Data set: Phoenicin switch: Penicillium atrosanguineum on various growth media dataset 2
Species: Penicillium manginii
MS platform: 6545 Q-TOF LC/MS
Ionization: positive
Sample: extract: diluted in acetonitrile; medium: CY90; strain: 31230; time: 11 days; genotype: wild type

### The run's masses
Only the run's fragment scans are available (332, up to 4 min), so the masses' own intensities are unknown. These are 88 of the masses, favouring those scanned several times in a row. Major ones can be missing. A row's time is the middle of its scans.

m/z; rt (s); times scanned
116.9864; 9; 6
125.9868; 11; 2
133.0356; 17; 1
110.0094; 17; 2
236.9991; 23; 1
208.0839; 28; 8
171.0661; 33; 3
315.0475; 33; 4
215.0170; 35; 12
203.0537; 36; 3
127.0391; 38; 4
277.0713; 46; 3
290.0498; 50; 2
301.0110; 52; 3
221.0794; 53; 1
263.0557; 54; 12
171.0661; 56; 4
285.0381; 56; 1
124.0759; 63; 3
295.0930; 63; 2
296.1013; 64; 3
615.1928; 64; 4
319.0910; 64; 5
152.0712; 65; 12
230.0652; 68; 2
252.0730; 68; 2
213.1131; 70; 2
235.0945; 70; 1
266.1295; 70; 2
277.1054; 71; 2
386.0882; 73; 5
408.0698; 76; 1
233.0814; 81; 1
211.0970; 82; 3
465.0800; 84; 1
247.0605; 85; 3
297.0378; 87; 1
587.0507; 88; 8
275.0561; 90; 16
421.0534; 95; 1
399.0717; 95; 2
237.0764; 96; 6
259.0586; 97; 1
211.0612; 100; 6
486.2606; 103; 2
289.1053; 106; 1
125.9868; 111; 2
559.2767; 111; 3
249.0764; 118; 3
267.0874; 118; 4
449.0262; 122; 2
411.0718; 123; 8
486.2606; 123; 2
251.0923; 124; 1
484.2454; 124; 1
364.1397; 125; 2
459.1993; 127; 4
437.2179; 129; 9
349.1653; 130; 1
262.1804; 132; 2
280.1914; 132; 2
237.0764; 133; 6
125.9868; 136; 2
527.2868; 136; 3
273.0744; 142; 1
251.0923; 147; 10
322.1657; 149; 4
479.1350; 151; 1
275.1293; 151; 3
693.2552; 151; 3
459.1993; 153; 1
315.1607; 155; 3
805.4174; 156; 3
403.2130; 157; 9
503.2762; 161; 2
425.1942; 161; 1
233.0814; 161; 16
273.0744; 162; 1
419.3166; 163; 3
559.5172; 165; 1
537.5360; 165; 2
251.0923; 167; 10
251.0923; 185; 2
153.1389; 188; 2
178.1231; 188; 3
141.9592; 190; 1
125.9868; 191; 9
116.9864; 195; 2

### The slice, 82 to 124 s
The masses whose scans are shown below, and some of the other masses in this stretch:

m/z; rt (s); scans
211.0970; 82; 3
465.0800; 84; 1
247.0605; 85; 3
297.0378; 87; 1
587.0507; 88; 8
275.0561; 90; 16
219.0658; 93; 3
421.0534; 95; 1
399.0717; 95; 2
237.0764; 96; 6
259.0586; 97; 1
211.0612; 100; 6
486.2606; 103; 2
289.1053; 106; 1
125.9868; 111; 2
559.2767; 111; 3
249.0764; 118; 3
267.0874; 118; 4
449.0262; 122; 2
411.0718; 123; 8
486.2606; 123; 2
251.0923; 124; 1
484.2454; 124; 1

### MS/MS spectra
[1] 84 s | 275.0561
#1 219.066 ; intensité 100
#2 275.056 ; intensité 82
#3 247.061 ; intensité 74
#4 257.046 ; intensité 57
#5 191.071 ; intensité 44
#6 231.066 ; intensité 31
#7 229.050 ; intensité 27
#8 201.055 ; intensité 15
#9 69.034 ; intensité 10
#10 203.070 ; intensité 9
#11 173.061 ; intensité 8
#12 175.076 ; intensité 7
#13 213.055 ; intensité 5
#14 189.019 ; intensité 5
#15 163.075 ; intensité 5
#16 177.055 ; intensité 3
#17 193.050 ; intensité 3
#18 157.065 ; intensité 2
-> Ion C14H11O6+, likely [M+H]+ of C14H10O6; structure open.
Peak formulas, by exact mass:
- 69.034: C4H5O+
- 173.061: C11H9O2+ (C3H2O4 lost)
- 175.076: C11H11O2+ (C3O4 lost)
- 191.071: C11H11O3+ (C3O3 lost)
- 201.055: C12H9O3+ (C2H2O3 lost)
- 203.070: C12H11O3+ (C2O3 lost)
- 213.055: C13H9O3+ (CH2O3 lost)
- 219.066: C12H11O4+ (C2O2 lost)
- 229.050: C13H9O4+ (CH2O2 lost)
- 231.066: C13H11O4+ (CO2 lost)
- 247.061: C13H11O5+ (CO lost)
- 257.046: C14H9O5+ (H2O lost)
- 275.056: C14H11O6+ precursor
Chance of each structure for C14H10O6 [M+H]+:
- 3,4,8,9-tetrahydroxy-1-methylbenzo[c]chromen-6-one, Cc1cc(O)c(O)c2oc(=O)c3cc(O)c(O)cc3c12 0.06
- 3,4,9,10-tetrahydroxy-8-methylbenzo[c]chromen-6-one, Cc1cc2c(=O)oc3c(O)c(O)ccc3c2c(O)c1O 0.04
- 1,2,3-trihydroxy-6-methoxyxanthen-9-one, COc1ccc2c(=O)c3c(O)c(O)c(O)cc3oc2c1 0.04
- none of these 0.86

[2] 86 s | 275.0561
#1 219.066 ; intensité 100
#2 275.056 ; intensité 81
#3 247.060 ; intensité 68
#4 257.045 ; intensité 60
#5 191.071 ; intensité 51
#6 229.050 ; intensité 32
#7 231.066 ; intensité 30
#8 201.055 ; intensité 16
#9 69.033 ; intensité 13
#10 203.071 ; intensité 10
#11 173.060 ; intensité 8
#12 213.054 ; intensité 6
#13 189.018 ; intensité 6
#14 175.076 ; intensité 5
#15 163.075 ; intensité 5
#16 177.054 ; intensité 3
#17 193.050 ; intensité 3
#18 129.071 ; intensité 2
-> Ion C14H11O6+, likely [M+H]+ of C14H10O6; structure open.
Peak formulas, by exact mass:
- 69.033: C4H5O+
- 173.060: C11H9O2+ (C3H2O4 lost)
- 175.076: C11H11O2+ (C3O4 lost)
- 191.071: C11H11O3+ (C3O3 lost)
- 201.055: C12H9O3+ (C2H2O3 lost)
- 203.071: C12H11O3+ (C2O3 lost)
- 213.054: C13H9O3+ (CH2O3 lost)
- 219.066: C12H11O4+ (C2O2 lost)
- 229.050: C13H9O4+ (CH2O2 lost)
- 231.066: C13H11O4+ (CO2 lost)
- 247.060: C13H11O5+ (CO lost)
- 257.045: C14H9O5+ (H2O lost)
- 275.056: C14H11O6+ precursor
Chance of each structure for C14H10O6 [M+H]+:
- 3,4,8,9-tetrahydroxy-1-methylbenzo[c]chromen-6-one, Cc1cc(O)c(O)c2oc(=O)c3cc(O)c(O)cc3c12 0.06
- 3,4,9,10-tetrahydroxy-8-methylbenzo[c]chromen-6-one, Cc1cc2c(=O)oc3c(O)c(O)ccc3c2c(O)c1O 0.04
- 1,2,3-trihydroxy-6-methoxyxanthen-9-one, COc1ccc2c(=O)c3c(O)c(O)c(O)cc3oc2c1 0.04
- none of these 0.86

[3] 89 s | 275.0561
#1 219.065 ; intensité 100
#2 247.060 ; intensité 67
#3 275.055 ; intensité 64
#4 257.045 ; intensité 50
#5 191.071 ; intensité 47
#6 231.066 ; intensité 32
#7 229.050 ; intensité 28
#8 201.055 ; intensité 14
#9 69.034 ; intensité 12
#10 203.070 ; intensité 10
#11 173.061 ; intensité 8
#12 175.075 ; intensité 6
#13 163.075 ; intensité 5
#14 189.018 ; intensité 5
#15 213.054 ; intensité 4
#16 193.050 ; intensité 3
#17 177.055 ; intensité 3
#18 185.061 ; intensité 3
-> Best ion formula, uncertain: C14H11O6+.
Peak formulas, by exact mass:
- 69.034: C4H5O+
- 173.061: C11H9O2+ (C3H2O4 lost)
- 175.075: C11H11O2+ (C3O4 lost)
- 191.071: C11H11O3+ (C3O3 lost)
- 201.055: C12H9O3+ (C2H2O3 lost)
- 203.070: C12H11O3+ (C2O3 lost)
- 219.065: C12H11O4+ (C2O2 lost)
- 229.050: C13H9O4+ (CH2O2 lost)
- 231.066: C13H11O4+ (CO2 lost)
- 247.060: C13H11O5+ (CO lost)
- 257.045: C14H9O5+ (H2O lost)
- 275.055: C14H11O6+ precursor

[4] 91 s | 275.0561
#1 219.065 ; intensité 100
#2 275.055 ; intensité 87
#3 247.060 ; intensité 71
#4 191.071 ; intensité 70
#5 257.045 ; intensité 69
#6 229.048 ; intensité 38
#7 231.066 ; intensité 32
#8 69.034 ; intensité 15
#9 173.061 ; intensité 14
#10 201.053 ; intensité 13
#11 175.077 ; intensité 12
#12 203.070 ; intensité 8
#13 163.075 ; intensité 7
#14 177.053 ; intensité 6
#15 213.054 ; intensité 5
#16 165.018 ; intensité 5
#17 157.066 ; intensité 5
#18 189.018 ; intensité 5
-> Best ion formula, uncertain: C14H11O6+.
Peak formulas, by exact mass:
- 69.034: C4H5O+
- 165.018: C8H5O4+ (C6H6O2 lost)
- 173.061: C11H9O2+ (C3H2O4 lost)
- 175.077: C11H11O2+ (C3O4 lost)
- 177.053: C10H9O3+ (C4H2O3 lost)
- 191.071: C11H11O3+ (C3O3 lost)
- 201.053: C12H9O3+ (C2H2O3 lost)
- 203.070: C12H11O3+ (C2O3 lost)
- 213.054: C13H9O3+ (CH2O3 lost)
- 219.065: C12H11O4+ (C2O2 lost)
- 229.048: C13H9O4+ (CH2O2 lost)
- 231.066: C13H11O4+ (CO2 lost)
- 247.060: C13H11O5+ (CO lost)
- 257.045: C14H9O5+ (H2O lost)
- 275.055: C14H11O6+ precursor

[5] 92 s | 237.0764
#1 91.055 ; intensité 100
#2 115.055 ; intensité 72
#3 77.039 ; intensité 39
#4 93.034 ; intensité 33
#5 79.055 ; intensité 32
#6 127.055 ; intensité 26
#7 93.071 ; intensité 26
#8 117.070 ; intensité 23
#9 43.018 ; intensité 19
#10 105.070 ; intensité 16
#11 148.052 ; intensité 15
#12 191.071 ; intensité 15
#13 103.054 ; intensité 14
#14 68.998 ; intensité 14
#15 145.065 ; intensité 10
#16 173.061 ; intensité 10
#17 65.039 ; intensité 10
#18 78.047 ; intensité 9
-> Ion C12H13O5+, likely [M+H]+ of C12H12O5; structure open.
Peak formulas, by exact mass:
- 43.018: C2H3O+ (C10H10O4 lost)
- 65.039: C5H5+ (C7H8O5 lost)
- 68.998: C3HO2+ (C9H12O3 lost)
- 77.039: C6H5+ (C6H8O5 lost)
- 79.055: C6H7+ (C6H6O5 lost)
- 91.055: C7H7+ (C5H6O5 lost)
- 93.034: C6H5O+ (C6H8O4 lost)
- 93.071: C7H9+ (C5H4O5 lost)
- 103.054: C8H7+ (C4H6O5 lost)
- 105.070: C8H9+ (C4H4O5 lost)
- 115.055: C9H7+ (C3H6O5 lost)
- 117.070: C9H9+ (C3H4O5 lost)
- 127.055: C10H7+ (C2H6O5 lost)
- 145.065: C10H9O+ (C2H4O4 lost)
- 191.071: C11H11O3+ (CH2O2 lost)

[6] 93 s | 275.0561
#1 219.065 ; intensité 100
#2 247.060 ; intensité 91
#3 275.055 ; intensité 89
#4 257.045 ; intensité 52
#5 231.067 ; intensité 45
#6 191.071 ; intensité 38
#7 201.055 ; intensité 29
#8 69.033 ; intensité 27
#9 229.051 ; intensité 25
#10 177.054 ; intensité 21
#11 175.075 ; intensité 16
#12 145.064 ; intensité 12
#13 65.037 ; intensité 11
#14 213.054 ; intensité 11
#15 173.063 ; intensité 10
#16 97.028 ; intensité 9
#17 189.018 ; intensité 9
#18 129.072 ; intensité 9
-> Best ion formula, uncertain: C14H11O6+.
Peak formulas, by exact mass:
- 65.037: C5H5+
- 69.033: C4H5O+
- 97.028: C5H5O2+ (C9H6O4 lost)
- 145.064: C10H9O+ (C4H2O5 lost)
- 175.075: C11H11O2+ (C3O4 lost)
- 177.054: C10H9O3+ (C4H2O3 lost)
- 191.071: C11H11O3+ (C3O3 lost)
- 201.055: C12H9O3+ (C2H2O3 lost)
- 213.054: C13H9O3+ (CH2O3 lost)
- 219.065: C12H11O4+ (C2O2 lost)
- 229.051: C13H9O4+ (CH2O2 lost)
- 231.067: C13H11O4+ (CO2 lost)
- 247.060: C13H11O5+ (CO lost)
- 257.045: C14H9O5+ (H2O lost)
- 275.055: C14H11O6+ precursor

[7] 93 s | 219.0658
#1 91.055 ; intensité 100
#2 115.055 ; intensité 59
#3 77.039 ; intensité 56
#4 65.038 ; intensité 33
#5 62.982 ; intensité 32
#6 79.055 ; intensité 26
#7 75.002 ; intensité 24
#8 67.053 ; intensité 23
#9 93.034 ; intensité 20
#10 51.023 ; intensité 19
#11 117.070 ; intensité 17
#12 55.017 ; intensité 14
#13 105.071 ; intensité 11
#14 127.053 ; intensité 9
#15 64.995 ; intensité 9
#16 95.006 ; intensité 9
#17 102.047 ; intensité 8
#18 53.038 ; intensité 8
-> Comes out with scan 5, and together they fit one molecule, C12H12O5, as [M+H]+ there and [M+H-H2O]+ here. The ion is then C12H11O4+.
Peak formulas, by exact mass:
- 51.023: C4H3+ (C8H8O4 lost)
- 53.038: C4H5+ (C8H6O4 lost)
- 55.017: C3H3O+ (C9H8O3 lost)
- 65.038: C5H5+ (C7H6O4 lost)
- 67.053: C5H7+ (C7H4O4 lost)
- 77.039: C6H5+ (C6H6O4 lost)
- 79.055: C6H7+ (C6H4O4 lost)
- 91.055: C7H7+ (C5H4O4 lost)
- 93.034: C6H5O+ (C6H6O3 lost)
- 105.071: C8H9+ (C4H2O4 lost)
- 115.055: C9H7+ (C3H4O4 lost)
- 117.070: C9H9+ (C3H2O4 lost)
- 127.053: C10H7+ (C2H4O4 lost)

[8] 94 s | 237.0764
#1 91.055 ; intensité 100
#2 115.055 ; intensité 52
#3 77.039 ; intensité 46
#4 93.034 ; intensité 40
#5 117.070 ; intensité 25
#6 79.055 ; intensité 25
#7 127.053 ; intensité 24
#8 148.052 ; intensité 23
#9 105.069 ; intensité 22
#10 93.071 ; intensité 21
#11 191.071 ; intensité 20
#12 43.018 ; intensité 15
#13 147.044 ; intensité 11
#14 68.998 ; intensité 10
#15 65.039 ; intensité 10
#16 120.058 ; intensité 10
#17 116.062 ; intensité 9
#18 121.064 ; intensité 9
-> Level 3: related to the [M+H]+ ion of Citrinin, CC1=c2c(C)c(O)c(C(=O)O)c(O)c2=COC1C, with -CH2 (-14.0157 Da). So [M+H]+ of C12H12O5. The formula is firmer than the structure.
Peak formulas, by exact mass:
- 65.039: C5H5+ (C7H8O5 lost)
- 68.998: C3HO2+ (C9H12O3 lost)
- 77.039: C6H5+ (C6H8O5 lost)
- 79.055: C6H7+ (C6H6O5 lost)
- 91.055: C7H7+ (C5H6O5 lost)
- 93.034: C6H5O+ (C6H8O4 lost)
- 93.071: C7H9+ (C5H4O5 lost)
- 105.069: C8H9+ (C4H4O5 lost)
- 115.055: C9H7+ (C3H6O5 lost)
- 117.070: C9H9+ (C3H4O5 lost)
- 121.064: C8H9O+ (C4H4O4 lost)
- 127.053: C10H7+ (C2H6O5 lost)
- 147.044: C9H7O2+ (C3H6O3 lost)
- 191.071: C11H11O3+ (CH2O2 lost)

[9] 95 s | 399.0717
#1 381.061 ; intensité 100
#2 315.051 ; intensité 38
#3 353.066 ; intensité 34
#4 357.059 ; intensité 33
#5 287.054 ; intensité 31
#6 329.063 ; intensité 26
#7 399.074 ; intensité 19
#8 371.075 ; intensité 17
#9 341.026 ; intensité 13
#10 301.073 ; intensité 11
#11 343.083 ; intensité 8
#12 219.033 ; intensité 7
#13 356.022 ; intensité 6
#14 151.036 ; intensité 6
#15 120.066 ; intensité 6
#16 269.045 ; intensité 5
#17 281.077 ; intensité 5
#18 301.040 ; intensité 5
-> Ion C20H15O9+, likely [M+H]+ of C20H14O9; structure open.
Peak formulas, by exact mass:
- 269.045: C15H9O5+ (C5H6O4 lost)
- 281.077: C17H13O4+ (C3H2O5 lost)
- 287.054: C15H11O6+ (C5H4O3 lost)
- 301.073: C16H13O6+ (C4H2O3 lost)
- 315.051: C16H11O7+ (C4H4O2 lost)
- 329.063: C17H13O7+ (C3H2O2 lost)
- 341.026: C17H9O8+ (C3H6O lost)
- 343.083: C18H15O7+ (C2O2 lost)
- 353.066: C19H13O7+ (CH2O2 lost)
- 357.059: C18H13O8+ (C2H2O lost)
- 371.075: C19H15O8+ (CO lost)
- 381.061: C20H13O8+ (H2O lost)
- 399.074: C20H15O9+ precursor

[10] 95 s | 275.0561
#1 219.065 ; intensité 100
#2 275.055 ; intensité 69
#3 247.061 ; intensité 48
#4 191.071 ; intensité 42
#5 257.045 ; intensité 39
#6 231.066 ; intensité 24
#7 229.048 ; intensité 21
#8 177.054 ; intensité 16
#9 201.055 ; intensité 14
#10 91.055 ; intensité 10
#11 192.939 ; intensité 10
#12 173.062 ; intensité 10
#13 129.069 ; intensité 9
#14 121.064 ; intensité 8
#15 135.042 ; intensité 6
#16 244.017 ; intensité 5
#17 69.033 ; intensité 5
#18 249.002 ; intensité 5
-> Best ion formula, uncertain: C14H11O6+.
Peak formulas, by exact mass:
- 69.033: C4H5O+
- 91.055: C7H7+ (C7H4O6 lost)
- 129.069: C10H9+ (C4H2O6 lost)
- 135.042: C8H7O2+ (C6H4O4 lost)
- 177.054: C10H9O3+ (C4H2O3 lost)
- 191.071: C11H11O3+ (C3O3 lost)
- 201.055: C12H9O3+ (C2H2O3 lost)
- 219.065: C12H11O4+ (C2O2 lost)
- 229.048: C13H9O4+ (CH2O2 lost)
- 231.066: C13H11O4+ (CO2 lost)
- 247.061: C13H11O5+ (CO lost)
- 257.045: C14H9O5+ (H2O lost)
- 275.055: C14H11O6+ precursor
Chance of each structure for C14H10O6 [M+H]+:
- 3,4,8,9-tetrahydroxy-1-methylbenzo[c]chromen-6-one, Cc1cc(O)c(O)c2oc(=O)c3cc(O)c(O)cc3c12 0.06
- 3,4,9,10-tetrahydroxy-8-methylbenzo[c]chromen-6-one, Cc1cc2c(=O)oc3c(O)c(O)ccc3c2c(O)c1O 0.04
- 1,2,3-trihydroxy-6-methoxyxanthen-9-one, COc1ccc2c(=O)c3c(O)c(O)c(O)cc3oc2c1 0.04
- none of these 0.86

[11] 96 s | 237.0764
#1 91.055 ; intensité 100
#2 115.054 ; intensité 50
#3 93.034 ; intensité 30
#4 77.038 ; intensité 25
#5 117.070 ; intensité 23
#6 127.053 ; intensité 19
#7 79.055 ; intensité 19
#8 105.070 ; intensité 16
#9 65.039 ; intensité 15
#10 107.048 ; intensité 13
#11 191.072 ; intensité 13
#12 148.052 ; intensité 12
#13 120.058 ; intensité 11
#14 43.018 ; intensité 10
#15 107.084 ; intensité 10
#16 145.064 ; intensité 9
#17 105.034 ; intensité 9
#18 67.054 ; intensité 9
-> Ion C12H13O5+, likely [M+H]+ of C12H12O5; structure open.
Peak formulas, by exact mass:
- 43.018: C2H3O+ (C10H10O4 lost)
- 65.039: C5H5+ (C7H8O5 lost)
- 67.054: C5H7+ (C7H6O5 lost)
- 77.038: C6H5+ (C6H8O5 lost)
- 79.055: C6H7+ (C6H6O5 lost)
- 91.055: C7H7+ (C5H6O5 lost)
- 93.034: C6H5O+ (C6H8O4 lost)
- 105.034: C7H5O+ (C5H8O4 lost)
- 105.070: C8H9+ (C4H4O5 lost)
- 107.048: C7H7O+ (C5H6O4 lost)
- 107.084: C8H11+ (C4H2O5 lost)
- 115.054: C9H7+ (C3H6O5 lost)
- 117.070: C9H9+ (C3H4O5 lost)
- 127.053: C10H7+ (C2H6O5 lost)
- 145.064: C10H9O+ (C2H4O4 lost)
- 191.072: C11H11O3+ (CH2O2 lost)

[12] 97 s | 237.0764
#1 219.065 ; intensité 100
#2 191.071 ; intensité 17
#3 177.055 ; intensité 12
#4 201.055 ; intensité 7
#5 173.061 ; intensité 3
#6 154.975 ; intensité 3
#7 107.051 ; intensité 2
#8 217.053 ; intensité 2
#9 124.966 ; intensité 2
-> Best ion formula, uncertain: C12H13O5+. A better scan would help confirm this.
Peak formulas, by exact mass:
- 177.055: C10H9O3+ (C2H4O2 lost)
- 191.071: C11H11O3+ (CH2O2 lost)
- 201.055: C12H9O3+ (2 H2O lost)
- 219.065: C12H11O4+ (H2O lost)

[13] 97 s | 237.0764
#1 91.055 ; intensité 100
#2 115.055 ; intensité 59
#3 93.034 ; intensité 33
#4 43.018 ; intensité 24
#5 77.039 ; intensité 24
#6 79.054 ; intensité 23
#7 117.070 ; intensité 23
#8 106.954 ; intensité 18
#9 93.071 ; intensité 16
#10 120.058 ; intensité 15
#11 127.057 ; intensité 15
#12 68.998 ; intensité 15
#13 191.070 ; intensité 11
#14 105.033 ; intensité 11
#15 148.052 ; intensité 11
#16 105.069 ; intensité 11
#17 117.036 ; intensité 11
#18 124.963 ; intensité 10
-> Ion C12H13O5+, likely [M+H]+ of C12H12O5; structure open.
Peak formulas, by exact mass:
- 43.018: C2H3O+ (C10H10O4 lost)
- 68.998: C3HO2+ (C9H12O3 lost)
- 77.039: C6H5+ (C6H8O5 lost)
- 79.054: C6H7+ (C6H6O5 lost)
- 91.055: C7H7+ (C5H6O5 lost)
- 93.034: C6H5O+ (C6H8O4 lost)
- 93.071: C7H9+ (C5H4O5 lost)
- 105.033: C7H5O+ (C5H8O4 lost)
- 105.069: C8H9+ (C4H4O5 lost)
- 115.055: C9H7+ (C3H6O5 lost)
- 117.070: C9H9+ (C3H4O5 lost)
- 191.070: C11H11O3+ (CH2O2 lost)

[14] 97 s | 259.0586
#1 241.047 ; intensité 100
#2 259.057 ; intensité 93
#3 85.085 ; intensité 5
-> Comes out with scan 5, and the two masses fit one molecule, C12H12O5, as [M+H]+ there and [M+Na]+ here. The ion is then C12H12NaO5+.
Peak formulas, by exact mass:
- 241.047: C12H10NaO4+ (H2O lost)
- 259.057: C12H12NaO5+ precursor

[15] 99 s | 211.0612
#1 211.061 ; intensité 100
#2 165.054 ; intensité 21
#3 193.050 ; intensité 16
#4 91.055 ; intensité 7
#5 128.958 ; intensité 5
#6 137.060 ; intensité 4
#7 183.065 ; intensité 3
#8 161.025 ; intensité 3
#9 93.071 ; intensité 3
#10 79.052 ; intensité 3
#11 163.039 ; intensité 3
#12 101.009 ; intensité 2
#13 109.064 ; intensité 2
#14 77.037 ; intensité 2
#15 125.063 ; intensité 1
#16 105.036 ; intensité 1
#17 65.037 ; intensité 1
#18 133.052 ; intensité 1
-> Ion C10H11O5+, likely [M+H]+ of C10H10O5; structure open.
Peak formulas, by exact mass:
- 65.037: C5H5+ (C5H6O5 lost)
- 77.037: C6H5+ (C4H6O5 lost)
- 91.055: C7H7+ (C3H4O5 lost)
- 93.071: C7H9+ (C3H2O5 lost)
- 109.064: C7H9O+ (C3H2O4 lost)
- 137.060: C8H9O2+ (C2H2O3 lost)
- 163.039: C9H7O3+ (CH4O2 lost)
- 165.054: C9H9O3+ (CH2O2 lost)
- 183.065: C9H11O4+ (CO lost)
- 193.050: C10H9O4+ (H2O lost)
- 211.061: C10H11O5+ precursor

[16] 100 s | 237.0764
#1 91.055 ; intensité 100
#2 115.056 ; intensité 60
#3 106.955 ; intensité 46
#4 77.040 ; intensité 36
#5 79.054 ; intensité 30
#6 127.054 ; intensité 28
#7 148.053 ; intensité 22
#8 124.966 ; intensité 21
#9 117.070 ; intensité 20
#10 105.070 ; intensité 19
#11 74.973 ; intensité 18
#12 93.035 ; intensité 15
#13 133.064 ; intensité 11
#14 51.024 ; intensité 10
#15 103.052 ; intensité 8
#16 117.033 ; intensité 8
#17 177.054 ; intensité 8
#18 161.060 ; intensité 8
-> Best ion formula, uncertain: C12H13O5+.
Peak formulas, by exact mass:
- 51.024: C4H3+ (C8H10O5 lost)
- 77.040: C6H5+ (C6H8O5 lost)
- 79.054: C6H7+ (C6H6O5 lost)
- 91.055: C7H7+ (C5H6O5 lost)
- 93.035: C6H5O+ (C6H8O4 lost)
- 105.070: C8H9+ (C4H4O5 lost)
- 115.056: C9H7+ (C3H6O5 lost)
- 117.033: C8H5O+ (C4H8O4 lost)
- 117.070: C9H9+ (C3H4O5 lost)
- 127.054: C10H7+ (C2H6O5 lost)
- 133.064: C9H9O+ (C3H4O4 lost)
- 161.060: C10H9O2+ (C2H4O3 lost)
- 177.054: C10H9O3+ (C2H4O2 lost)

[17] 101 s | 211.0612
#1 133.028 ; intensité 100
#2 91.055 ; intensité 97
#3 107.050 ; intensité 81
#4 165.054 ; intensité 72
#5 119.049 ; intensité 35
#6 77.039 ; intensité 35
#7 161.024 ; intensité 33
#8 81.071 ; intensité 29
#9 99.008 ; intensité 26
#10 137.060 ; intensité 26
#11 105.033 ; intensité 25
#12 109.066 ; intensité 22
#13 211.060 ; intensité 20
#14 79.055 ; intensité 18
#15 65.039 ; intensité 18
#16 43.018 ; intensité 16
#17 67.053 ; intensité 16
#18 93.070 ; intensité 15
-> Best ion formula, uncertain: C10H11O5+.
Peak formulas, by exact mass:
- 43.018: C2H3O+ (C8H8O4 lost)
- 65.039: C5H5+ (C5H6O5 lost)
- 67.053: C5H7+ (C5H4O5 lost)
- 77.039: C6H5+ (C4H6O5 lost)
- 79.055: C6H7+ (C4H4O5 lost)
- 81.071: C6H9+ (C4H2O5 lost)
- 91.055: C7H7+ (C3H4O5 lost)
- 93.070: C7H9+ (C3H2O5 lost)
- 99.008: C4H3O3+ (C6H8O2 lost)
- 105.033: C7H5O+ (C3H6O4 lost)
- 107.050: C7H7O+ (C3H4O4 lost)
- 109.066: C7H9O+ (C3H2O4 lost)
- 119.049: C8H7O+ (C2H4O4 lost)
- 133.028: C8H5O2+ (C2H6O3 lost)
- 137.060: C8H9O2+ (C2H2O3 lost)
- 161.024: C9H5O3+
- 165.054: C9H9O3+ (CH2O2 lost)
- 211.060: C10H11O5+ precursor

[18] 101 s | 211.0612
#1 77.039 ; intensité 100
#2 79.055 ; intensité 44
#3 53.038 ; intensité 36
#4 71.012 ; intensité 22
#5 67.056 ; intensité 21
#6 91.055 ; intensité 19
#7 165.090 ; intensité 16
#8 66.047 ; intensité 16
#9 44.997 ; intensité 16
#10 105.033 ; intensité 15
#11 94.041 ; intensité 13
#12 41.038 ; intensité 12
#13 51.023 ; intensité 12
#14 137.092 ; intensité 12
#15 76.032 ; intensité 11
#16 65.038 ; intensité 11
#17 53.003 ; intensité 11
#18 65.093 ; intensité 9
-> Ion C10H11O5+, likely [M+H]+ of C10H10O5; structure open. A better scan would help confirm this.
Peak formulas, by exact mass:
- 41.038: C3H5+ (C7H6O5 lost)
- 44.997: CHO2+ (C9H10O3 lost)
- 51.023: C4H3+ (C6H8O5 lost)
- 53.003: C3HO+ (C7H10O4 lost)
- 53.038: C4H5+ (C6H6O5 lost)
- 65.038: C5H5+ (C5H6O5 lost)
- 67.056: C5H7+ (C5H4O5 lost)
- 71.012: C3H3O2+ (C7H8O3 lost)
- 77.039: C6H5+ (C4H6O5 lost)
- 79.055: C6H7+ (C4H4O5 lost)
- 91.055: C7H7+ (C3H4O5 lost)
- 105.033: C7H5O+ (C3H6O4 lost)

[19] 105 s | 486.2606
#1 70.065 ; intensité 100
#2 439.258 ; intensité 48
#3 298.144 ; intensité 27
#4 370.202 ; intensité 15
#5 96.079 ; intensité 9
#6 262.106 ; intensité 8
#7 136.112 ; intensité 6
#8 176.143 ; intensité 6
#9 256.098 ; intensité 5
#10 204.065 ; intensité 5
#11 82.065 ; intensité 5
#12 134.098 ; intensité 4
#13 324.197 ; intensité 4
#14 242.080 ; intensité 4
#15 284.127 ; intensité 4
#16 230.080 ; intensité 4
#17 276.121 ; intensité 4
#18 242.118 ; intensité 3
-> Ion C26H36N3O6+, likely [M+H]+ of C26H35N3O6; structure open.
Peak formulas, by exact mass:
- 70.065: C4H8N+
- 82.065: C5H8N+
- 96.079: C6H10N+
- 136.112: C9H14N+
- 176.143: C12H18N+
- 204.065: C11H10NO3+
- 256.098: C15H14NO3+
- 262.106: C14H16NO4+
- 298.144: C18H20NO3+ (C8H16N2O3 lost)
- 370.202: C22H28NO4+ (C4H8N2O2 lost)

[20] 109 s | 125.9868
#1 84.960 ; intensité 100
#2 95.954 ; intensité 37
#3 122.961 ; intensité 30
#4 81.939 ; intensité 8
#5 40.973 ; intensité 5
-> Reads as inorganic or metal-containing ion. A better scan would help confirm this.

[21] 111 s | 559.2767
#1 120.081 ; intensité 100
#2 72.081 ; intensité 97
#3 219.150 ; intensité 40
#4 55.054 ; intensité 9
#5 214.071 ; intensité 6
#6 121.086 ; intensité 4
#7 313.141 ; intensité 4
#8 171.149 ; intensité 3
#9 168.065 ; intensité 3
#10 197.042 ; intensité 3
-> By mass alone: 72.081 C4H10N+, 55.054 C4H7+. No confident formula. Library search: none.

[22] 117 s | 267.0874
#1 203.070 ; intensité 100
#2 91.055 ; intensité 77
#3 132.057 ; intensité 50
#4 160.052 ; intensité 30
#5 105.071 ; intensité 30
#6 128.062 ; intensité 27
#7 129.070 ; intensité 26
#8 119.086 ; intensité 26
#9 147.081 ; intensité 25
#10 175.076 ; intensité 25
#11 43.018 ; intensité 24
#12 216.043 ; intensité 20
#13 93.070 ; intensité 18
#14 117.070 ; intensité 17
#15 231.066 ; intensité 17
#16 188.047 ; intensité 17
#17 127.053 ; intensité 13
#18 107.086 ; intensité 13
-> Ion C13H15O6+, likely [M+H]+ of C13H14O6; structure open.
Peak formulas, by exact mass:
- 43.018: C2H3O+
- 91.055: C7H7+ (C6H8O6 lost)
- 93.070: C7H9+ (C6H6O6 lost)
- 105.071: C8H9+ (C5H6O6 lost)
- 107.086: C8H11+ (C5H4O6 lost)
- 117.070: C9H9+ (C4H6O6 lost)
- 119.086: C9H11+ (C4H4O6 lost)
- 127.053: C10H7+ (C3H8O6 lost)
- 129.070: C10H9+ (C3H6O6 lost)
- 147.081: C10H11O+ (C3H4O5 lost)
- 175.076: C11H11O2+ (C2H4O4 lost)
- 203.070: C12H11O3+ (CH2O2 + H2O lost)
- 231.066: C13H11O4+ (2 H2O lost)

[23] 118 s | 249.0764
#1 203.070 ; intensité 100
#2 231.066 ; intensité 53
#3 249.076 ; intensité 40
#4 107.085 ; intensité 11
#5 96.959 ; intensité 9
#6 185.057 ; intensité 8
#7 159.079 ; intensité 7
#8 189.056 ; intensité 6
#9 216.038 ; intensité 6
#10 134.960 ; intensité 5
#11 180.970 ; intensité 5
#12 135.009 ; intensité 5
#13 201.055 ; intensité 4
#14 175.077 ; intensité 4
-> Appears at about the same time as scan 22, and the two masses fit one molecule, C13H14O6, as [M+H]+ there and [M+H-H2O]+ here. The ion is then C13H13O5+.
Peak formulas, by exact mass:
- 159.079: C11H11O+ (C2H2O4 lost)
- 189.056: C11H9O3+ (C2H4O2 lost)
- 201.055: C12H9O3+ (CH4O2 lost)
- 203.070: C12H11O3+ (CH2O2 lost)
- 231.066: C13H11O4+ (H2O lost)
- 249.076: C13H13O5+ precursor

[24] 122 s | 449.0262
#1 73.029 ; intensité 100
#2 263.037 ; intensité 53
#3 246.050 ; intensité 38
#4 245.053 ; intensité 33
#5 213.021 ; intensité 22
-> Ion C21H14KO9+, likely [M+K]+ of C21H14O9; structure open. This ion alone may not settle the call.
Peak formulas, by exact mass:
- 73.029: C3H5O2+

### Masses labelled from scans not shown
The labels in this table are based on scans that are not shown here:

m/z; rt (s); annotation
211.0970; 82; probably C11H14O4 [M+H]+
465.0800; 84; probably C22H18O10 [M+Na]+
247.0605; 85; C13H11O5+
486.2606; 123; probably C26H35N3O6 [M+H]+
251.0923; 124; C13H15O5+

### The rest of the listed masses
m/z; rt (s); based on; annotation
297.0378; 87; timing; probably [M+Na]+ of the molecule that gives 275.0561 (C14H10O6)
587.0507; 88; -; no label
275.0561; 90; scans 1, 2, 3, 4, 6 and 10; probably C14H10O6 [M+H]+
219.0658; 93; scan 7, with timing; probably [M+H-H2O]+ of the molecule that gives 237.0764 (C12H12O5)
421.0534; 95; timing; probably [M+Na]+ of the molecule that gives 399.0717 (C20H14O9)
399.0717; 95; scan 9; probably C20H14O9 [M+H]+
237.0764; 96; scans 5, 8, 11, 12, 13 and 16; probably C12H12O5 [M+H]+
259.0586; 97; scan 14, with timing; probably [M+Na]+ of the molecule that gives 237.0764 (C12H12O5)
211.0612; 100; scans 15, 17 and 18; probably C10H10O5 [M+H]+
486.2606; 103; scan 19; probably C26H35N3O6 [M+H]+
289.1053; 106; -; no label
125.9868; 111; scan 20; probably an inorganic or metal-containing ion
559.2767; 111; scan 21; no label
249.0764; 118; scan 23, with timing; probably [M+H-H2O]+ of the molecule that gives 267.0874 (C13H14O6)
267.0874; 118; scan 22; probably C13H14O6 [M+H]+
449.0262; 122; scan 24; probably C21H14O9 [M+K]+
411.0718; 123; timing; probably [M+H]+ of the molecule that gives 449.0262 (C21H14O9)
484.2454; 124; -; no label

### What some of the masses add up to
- At 90 s, 2 masses probably come from one molecule, C14H10O6: 275.0561 [M+H]+ and 297.0378 [M+Na]+.
- At 95 s, 2 masses probably come from one molecule, C20H14O9: 399.0717 [M+H]+ and 421.0534 [M+Na]+.
- At 96 s, 3 masses probably come from one molecule, C12H12O5: 237.0764 [M+H]+, 259.0586 [M+Na]+ and 219.0658 [M+H-H2O]+.
- At 118 s, 2 masses probably come from one molecule, C13H14O6: 267.0874 [M+H]+ and 249.0764 [M+H-H2O]+.
- At 122 s, 2 masses probably come from one molecule, C21H14O9: 449.0262 [M+K]+ and 411.0718 [M+H]+.